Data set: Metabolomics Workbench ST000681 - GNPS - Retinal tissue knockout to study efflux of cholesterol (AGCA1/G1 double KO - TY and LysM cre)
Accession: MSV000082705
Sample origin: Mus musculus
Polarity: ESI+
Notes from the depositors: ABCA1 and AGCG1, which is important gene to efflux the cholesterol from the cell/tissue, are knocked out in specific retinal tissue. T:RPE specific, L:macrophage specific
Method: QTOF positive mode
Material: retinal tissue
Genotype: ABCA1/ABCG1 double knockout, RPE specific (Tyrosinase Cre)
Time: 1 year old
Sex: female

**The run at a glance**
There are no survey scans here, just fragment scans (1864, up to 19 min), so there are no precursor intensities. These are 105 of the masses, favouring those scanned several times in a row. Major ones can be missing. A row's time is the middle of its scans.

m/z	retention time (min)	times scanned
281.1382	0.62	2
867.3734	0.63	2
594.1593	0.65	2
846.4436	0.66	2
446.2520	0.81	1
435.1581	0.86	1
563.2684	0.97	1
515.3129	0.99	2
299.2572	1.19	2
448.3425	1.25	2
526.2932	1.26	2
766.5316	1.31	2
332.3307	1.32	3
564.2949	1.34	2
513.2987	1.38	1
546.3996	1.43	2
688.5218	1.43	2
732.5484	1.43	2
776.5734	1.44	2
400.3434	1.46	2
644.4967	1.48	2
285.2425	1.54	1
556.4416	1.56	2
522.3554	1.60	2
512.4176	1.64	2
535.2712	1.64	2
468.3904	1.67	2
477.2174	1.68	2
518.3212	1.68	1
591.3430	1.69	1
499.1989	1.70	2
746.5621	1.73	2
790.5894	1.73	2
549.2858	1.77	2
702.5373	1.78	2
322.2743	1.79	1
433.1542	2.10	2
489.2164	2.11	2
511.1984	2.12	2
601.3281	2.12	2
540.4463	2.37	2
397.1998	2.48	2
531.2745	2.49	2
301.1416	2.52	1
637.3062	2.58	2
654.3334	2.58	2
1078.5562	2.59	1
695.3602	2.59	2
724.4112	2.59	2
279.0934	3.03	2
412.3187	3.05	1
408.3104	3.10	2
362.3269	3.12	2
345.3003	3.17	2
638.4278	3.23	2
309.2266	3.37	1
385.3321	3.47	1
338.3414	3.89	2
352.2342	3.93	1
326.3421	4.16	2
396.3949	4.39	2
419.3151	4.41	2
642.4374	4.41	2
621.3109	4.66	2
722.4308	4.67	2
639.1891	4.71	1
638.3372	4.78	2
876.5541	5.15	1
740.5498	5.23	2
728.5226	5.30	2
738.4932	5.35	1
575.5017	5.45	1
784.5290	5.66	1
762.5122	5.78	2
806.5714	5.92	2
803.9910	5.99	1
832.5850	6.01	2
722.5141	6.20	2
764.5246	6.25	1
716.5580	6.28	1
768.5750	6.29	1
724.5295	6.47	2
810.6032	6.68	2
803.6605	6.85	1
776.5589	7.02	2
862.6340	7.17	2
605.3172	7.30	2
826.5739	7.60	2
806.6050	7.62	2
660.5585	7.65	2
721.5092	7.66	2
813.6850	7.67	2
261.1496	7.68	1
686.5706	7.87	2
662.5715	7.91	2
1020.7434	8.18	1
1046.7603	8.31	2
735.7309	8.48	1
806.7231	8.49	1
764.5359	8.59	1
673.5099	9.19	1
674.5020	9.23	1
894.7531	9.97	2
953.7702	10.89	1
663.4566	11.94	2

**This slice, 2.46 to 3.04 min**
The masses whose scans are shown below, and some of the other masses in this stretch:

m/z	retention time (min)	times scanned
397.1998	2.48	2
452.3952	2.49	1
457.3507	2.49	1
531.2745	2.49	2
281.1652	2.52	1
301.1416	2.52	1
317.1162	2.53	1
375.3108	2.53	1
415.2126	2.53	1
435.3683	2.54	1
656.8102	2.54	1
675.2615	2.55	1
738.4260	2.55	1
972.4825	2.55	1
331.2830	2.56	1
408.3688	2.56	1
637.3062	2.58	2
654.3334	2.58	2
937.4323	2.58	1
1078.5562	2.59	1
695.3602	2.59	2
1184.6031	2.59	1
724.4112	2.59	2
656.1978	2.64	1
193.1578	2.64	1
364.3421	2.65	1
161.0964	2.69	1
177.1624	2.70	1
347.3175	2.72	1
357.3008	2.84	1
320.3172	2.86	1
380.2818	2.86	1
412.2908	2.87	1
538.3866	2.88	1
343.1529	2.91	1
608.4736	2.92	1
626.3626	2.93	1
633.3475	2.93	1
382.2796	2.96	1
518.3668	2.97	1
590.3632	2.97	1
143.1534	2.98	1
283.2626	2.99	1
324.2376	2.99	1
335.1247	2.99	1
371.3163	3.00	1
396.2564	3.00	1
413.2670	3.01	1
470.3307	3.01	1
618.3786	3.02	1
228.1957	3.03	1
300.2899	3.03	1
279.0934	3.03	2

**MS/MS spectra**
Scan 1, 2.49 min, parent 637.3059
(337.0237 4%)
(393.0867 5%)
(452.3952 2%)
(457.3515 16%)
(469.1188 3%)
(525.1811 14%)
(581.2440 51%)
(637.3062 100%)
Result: Best ion formula, uncertain: C33H51O8P2+. This ion alone may not settle the call.
Annotated peaks:
- m/z 337.0237 C11H15O8P2+
- m/z 393.0867 C15H23O8P2+
- m/z 469.1188 C21H27O8P2+
- m/z 525.1811 C25H35O8P2+
- m/z 581.2440 C29H43O8P2+ loss of C4H8
- m/z 637.3062 C33H51O8P2+ (precursor)

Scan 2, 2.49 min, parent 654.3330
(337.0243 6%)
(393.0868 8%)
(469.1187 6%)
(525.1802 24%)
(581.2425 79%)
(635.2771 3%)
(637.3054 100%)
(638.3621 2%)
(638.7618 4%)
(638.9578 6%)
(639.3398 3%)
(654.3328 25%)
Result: Tentatively CC(C)(C)c1ccc(OP2(=O)OCC3(CO2)COP(=O)(Oc2ccc(C(C)(C)C)cc2C(C)(C)C)OC3)c(C(C)(C)C)c1 (C33H50O8P2, [M+NH4]+).
Annotated peaks:
- m/z 393.0868 C15H23O8P2+
- m/z 469.1187 C21H27O8P2+
- m/z 525.1802 C25H35O8P2+
- m/z 581.2425 C29H43O8P2+ loss of C4H11N
- m/z 637.3054 C33H51O8P2+ loss of NH3
- m/z 654.3328 C33H54NO8P2+ (precursor)
Possible structures for C33H50O8P2 [M+NH4]+ (probability):
- 63% CC(C)(C)c1ccc(OP2(=O)OCC3(CO2)COP(=O)(Oc2ccc(C(C)(C)C)cc2C(C)(C)C)OC3)c(C(C)(C)C)c1
- 37% other

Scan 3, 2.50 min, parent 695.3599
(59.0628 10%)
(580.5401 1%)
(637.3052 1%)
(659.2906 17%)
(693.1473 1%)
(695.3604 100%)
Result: Best ion formula, uncertain: C35H57N2O8P2+. This ion alone may not settle the call.

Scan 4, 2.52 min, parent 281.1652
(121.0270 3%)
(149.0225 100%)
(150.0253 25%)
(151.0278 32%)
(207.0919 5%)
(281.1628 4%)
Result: Best ion formula, uncertain: C16H23O4+. What was isolated is the M+2 isotope of that ion.

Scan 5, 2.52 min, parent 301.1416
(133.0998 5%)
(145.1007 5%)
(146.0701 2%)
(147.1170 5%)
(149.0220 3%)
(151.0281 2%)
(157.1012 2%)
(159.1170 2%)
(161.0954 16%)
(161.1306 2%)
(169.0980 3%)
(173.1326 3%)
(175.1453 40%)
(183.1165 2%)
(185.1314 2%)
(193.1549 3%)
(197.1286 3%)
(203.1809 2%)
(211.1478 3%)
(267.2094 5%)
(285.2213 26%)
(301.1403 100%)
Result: C16H22NaO4+; most likely C16H22O4 as [M+Na]+. No structure assigned.

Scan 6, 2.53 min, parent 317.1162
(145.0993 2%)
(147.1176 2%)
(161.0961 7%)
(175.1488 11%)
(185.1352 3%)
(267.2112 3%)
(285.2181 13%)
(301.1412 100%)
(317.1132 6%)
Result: The ion is C21H17O3+. May be an in-source fragment. Much of the strong signal is not assigned to this ion.

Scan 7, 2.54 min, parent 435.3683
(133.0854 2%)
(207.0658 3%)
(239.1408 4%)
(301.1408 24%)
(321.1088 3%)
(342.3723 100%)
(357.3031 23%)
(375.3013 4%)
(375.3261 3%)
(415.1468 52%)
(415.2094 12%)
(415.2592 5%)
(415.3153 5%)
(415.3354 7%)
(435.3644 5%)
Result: The ion is C24H51O6+. This ion alone may not settle the call.

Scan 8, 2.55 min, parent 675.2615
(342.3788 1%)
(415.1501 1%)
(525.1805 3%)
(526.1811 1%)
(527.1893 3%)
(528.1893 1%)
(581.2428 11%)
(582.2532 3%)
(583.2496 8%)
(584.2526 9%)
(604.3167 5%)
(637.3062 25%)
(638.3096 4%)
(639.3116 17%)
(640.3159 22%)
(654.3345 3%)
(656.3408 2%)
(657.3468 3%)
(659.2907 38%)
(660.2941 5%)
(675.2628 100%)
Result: Elutes with scan 2, and together they fit one molecule, C33H50O8P2, as [M+NH4]+ there and [M+K]+ here. The ion is then C33H50KO8P2+.

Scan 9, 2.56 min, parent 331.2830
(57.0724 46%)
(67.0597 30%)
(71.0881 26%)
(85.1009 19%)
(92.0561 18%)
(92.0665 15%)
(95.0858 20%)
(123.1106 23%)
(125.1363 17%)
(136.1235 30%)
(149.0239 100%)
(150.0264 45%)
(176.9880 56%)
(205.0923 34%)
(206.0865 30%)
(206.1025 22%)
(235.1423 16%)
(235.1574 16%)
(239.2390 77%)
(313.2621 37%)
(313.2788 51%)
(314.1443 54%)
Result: Small ions: 95.0858 C7H11+, 85.1009 C6H13+. No formula scored well. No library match.

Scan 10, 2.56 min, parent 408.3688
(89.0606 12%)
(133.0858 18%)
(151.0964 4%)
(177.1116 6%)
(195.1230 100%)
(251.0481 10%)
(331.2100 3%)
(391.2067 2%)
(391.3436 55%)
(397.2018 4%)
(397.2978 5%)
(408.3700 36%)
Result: Tentatively 2-[2-[2-(2-tetradecoxyethoxy)ethoxy]ethoxy]ethanol, CCCCCCCCCCCCCCOCCOCCOCCOCCO or a related isomer (C22H46O5, [M+NH4]+). Likely class: Organooxygen compounds.
Annotated peaks:
- m/z 195.1230 C8H19O5+
- m/z 391.3436 C22H47O5+ loss of NH3
- m/z 408.3700 C22H50NO5+ (precursor)

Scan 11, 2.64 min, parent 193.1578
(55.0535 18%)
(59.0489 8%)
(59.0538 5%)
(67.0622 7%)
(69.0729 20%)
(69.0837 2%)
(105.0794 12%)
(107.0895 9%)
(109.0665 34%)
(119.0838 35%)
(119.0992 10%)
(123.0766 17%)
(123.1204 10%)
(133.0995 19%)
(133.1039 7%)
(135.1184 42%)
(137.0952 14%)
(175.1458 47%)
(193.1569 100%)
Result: Mass differences fit H2O to 175.1458, C4H8 to 137.0952. Small ions: 59.0489 C3H7O+, 55.0535 C4H7+. No formula scored well. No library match.

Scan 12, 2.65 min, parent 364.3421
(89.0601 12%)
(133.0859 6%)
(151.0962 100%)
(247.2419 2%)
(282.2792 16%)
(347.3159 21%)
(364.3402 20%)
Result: Tentatively 2-[2-(2-tetradecoxyethoxy)ethoxy]ethanol, CCCCCCCCCCCCCCOCCOCCOCCO or a related isomer (C20H42O4, [M+NH4]+). Likely class: Organooxygen compounds.
Annotated peaks:
- m/z 151.0962 C6H15O4+
- m/z 282.2792 C18H36NO+
- m/z 347.3159 C20H43O4+ loss of NH3
- m/z 364.3402 C20H46NO4+ (precursor)

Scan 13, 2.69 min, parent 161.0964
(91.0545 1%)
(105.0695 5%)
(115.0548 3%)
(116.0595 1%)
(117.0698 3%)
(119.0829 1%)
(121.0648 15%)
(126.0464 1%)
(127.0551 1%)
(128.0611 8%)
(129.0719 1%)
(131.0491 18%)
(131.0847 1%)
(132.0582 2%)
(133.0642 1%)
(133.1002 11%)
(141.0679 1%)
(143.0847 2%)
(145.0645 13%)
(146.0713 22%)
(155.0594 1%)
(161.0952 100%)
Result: The ion is C11H13O+.
Annotated peaks:
- m/z 91.0545 C7H7+ loss of C4H6O
- m/z 105.0695 C8H9+ loss of C3H4O
- m/z 115.0548 C9H7+ loss of C2H6O
- m/z 117.0698 C9H9+ loss of C2H4O
- m/z 121.0648 C8H9O+ loss of C3H4
- m/z 128.0611 C10H8+•
- m/z 131.0491 C9H7O+ loss of C2H6
- m/z 131.0847 C10H11+ loss of CH2O
- m/z 133.1002 C10H13+ loss of CO
- m/z 143.0847 C11H11+ loss of H2O
- m/z 145.0645 C10H9O+ loss of CH4
- m/z 161.0952 C11H13O+ (precursor)

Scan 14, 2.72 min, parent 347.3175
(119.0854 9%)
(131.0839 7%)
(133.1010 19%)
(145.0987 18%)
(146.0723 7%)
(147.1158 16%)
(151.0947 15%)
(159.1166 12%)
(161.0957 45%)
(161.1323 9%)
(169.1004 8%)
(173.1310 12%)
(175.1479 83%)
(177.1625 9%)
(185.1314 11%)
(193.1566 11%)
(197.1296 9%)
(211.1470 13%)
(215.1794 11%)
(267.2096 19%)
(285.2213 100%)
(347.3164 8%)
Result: Best ion formula, uncertain: C20H43O4+. A better scan would help confirm this.

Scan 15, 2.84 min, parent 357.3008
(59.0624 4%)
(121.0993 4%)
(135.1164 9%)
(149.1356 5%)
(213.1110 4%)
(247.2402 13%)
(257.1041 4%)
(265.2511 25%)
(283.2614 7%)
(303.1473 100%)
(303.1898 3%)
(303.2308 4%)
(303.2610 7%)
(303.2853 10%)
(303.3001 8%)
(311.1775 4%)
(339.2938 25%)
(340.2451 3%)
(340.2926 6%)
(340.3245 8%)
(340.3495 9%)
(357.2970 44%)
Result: Best ion formula, uncertain: C21H41O4+.

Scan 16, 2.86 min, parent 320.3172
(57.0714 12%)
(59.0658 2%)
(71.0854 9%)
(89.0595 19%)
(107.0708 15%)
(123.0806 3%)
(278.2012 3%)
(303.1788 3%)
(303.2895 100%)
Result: Tentatively 2-(2-tetradecoxyethoxy)ethanol, CCCCCCCCCCCCCCOCCOCCO or a related isomer (C18H38O3, [M+NH4]+).
Annotated peaks:
- m/z 71.0854 C5H11+
- m/z 107.0708 C4H11O3+
- m/z 303.2895 C18H39O3+ loss of NH3

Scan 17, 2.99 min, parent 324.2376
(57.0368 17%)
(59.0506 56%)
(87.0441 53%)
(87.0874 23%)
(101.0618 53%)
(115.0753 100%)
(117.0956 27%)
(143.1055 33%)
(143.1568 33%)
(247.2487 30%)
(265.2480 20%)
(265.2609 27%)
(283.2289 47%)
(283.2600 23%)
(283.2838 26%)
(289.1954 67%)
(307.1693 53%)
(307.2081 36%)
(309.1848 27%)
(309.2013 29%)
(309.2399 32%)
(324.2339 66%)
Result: Small ions: 115.0753 C6H11O2+, 87.0441 C4H7O2+. No formula scored well. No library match.

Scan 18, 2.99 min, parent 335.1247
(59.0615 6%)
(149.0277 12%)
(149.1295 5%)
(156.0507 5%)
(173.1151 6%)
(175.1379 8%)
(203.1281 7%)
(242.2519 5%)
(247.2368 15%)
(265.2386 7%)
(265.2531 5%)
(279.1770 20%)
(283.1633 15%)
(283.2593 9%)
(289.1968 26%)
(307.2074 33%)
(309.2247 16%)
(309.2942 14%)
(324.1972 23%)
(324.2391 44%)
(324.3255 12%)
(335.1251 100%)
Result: Best ion formula, uncertain: C19H20NaO4+. This ion alone may not settle the call. Much of the strong signal is not assigned to this ion.

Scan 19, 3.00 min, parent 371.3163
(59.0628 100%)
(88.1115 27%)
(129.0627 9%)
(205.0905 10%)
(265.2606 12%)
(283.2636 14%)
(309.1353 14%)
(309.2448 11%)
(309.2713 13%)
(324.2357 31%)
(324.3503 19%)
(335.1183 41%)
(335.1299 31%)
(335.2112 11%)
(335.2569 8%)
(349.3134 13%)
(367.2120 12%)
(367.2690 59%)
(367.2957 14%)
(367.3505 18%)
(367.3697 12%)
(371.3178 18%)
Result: Small ions: 88.1115 C5H14N+. No formula scored well. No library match.

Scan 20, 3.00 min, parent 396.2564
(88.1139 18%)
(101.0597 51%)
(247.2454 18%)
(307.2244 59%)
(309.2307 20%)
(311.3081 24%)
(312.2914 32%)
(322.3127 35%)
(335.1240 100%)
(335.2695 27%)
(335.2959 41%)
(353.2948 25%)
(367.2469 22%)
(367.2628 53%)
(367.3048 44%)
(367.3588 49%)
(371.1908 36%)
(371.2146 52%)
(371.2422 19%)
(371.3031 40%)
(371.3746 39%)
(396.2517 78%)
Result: Small ions: 101.0597 C5H9O2+. No formula scored well. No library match.

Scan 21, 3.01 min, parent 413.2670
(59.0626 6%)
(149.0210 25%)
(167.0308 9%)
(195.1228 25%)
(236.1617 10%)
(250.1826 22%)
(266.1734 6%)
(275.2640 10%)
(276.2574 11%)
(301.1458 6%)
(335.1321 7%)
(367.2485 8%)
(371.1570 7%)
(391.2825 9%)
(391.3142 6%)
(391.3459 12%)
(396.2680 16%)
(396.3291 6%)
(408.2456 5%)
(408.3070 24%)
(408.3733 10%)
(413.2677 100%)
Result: Best ion formula, uncertain: C24H38NaO4+.

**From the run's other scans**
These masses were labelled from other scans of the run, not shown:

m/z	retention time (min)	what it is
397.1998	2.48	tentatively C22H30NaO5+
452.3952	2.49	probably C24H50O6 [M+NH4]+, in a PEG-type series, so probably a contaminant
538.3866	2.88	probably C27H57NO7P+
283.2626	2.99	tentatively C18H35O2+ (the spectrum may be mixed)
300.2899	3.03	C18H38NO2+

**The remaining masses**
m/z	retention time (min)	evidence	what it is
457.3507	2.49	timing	probably [M+Na]+ of the molecule that gives 452.3952 (C24H50O6), in a PEG-type series, so probably a contaminant
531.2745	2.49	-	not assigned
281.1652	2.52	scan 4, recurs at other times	perhaps an isotope peak of C16H23O4+ (perhaps background, or a peak's tail)
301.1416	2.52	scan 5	probably C16H22O4 [M+Na]+
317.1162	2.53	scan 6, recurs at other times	probably C21H17O3+ (the spectrum may be mixed) (perhaps background, or a peak's tail)
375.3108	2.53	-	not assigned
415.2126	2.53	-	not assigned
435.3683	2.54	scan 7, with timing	probably [M+H]+ of the molecule that gives 452.3952 (C24H50O6), in a PEG-type series, so probably a contaminant
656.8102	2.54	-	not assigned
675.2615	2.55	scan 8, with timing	probably [M+K]+ of the molecule that gives 654.3334 (C33H50O8P2), usually a lab contaminant
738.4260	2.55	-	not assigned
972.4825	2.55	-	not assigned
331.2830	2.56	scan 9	not assigned
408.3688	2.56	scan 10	tentatively 2-[2-[2-(2-tetradecoxyethoxy)ethoxy]ethoxy]ethanol or an isomer, C22H46O5 [M+NH4]+, usually a lab contaminant
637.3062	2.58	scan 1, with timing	probably [M+H]+ of the molecule that gives 654.3334 (C33H50O8P2), usually a lab contaminant
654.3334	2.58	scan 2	tentatively CC(C)(C)c1ccc(OP2(=O)OCC3(CO2)COP(=O)(Oc2ccc(C(C)(C)C)cc2C(C)(C)C)OC3)c(C(C)(C)C)c1, C33H50O8P2 [M+NH4]+, usually a lab contaminant
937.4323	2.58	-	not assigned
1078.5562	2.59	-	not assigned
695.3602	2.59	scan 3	tentatively C35H57N2O8P2+
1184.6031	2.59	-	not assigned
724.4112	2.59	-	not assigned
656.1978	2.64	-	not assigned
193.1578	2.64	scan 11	not assigned
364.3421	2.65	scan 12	tentatively 2-[2-(2-tetradecoxyethoxy)ethoxy]ethanol or an isomer, C20H42O4 [M+NH4]+, usually a lab contaminant
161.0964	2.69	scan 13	C11H13O+
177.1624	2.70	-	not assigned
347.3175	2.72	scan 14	tentatively C20H43O4+
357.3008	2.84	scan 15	tentatively C21H41O4+
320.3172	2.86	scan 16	tentatively 2-(2-tetradecoxyethoxy)ethanol or an isomer, C18H38O3 [M+NH4]+, usually a lab contaminant
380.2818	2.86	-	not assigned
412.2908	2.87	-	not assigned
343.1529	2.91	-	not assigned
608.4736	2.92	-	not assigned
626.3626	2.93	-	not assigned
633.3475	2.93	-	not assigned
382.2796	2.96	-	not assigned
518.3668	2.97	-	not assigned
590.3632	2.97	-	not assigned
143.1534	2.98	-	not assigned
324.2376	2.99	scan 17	not assigned
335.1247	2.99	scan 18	tentatively C19H20NaO4+ (the spectrum may be mixed)
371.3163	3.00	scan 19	not assigned
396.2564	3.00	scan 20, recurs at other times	not assigned (perhaps background, or a peak's tail)
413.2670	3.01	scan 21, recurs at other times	tentatively C24H38NaO4+ (perhaps background, or a peak's tail)
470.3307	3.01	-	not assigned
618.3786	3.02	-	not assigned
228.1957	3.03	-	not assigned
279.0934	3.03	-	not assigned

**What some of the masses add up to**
- At 2.49 min, 3 masses probably come from one molecule, C24H50O6, in a PEG-type series, so probably a contaminant: 452.3952 [M+NH4]+, 435.3683 [M+H]+ and 457.3507 [M+Na]+.
- At 2.58 min, 3 masses probably come from one molecule, tentatively CC(C)(C)c1ccc(OP2(=O)OCC3(CO2)COP(=O)(Oc2ccc(C(C)(C)C)cc2C(C)(C)C)OC3)c(C(C)(C)C)c1 (C33H50O8P2), usually a lab contaminant: 654.3334 [M+NH4]+, 637.3062 [M+H]+ and 675.2615 [M+K]+.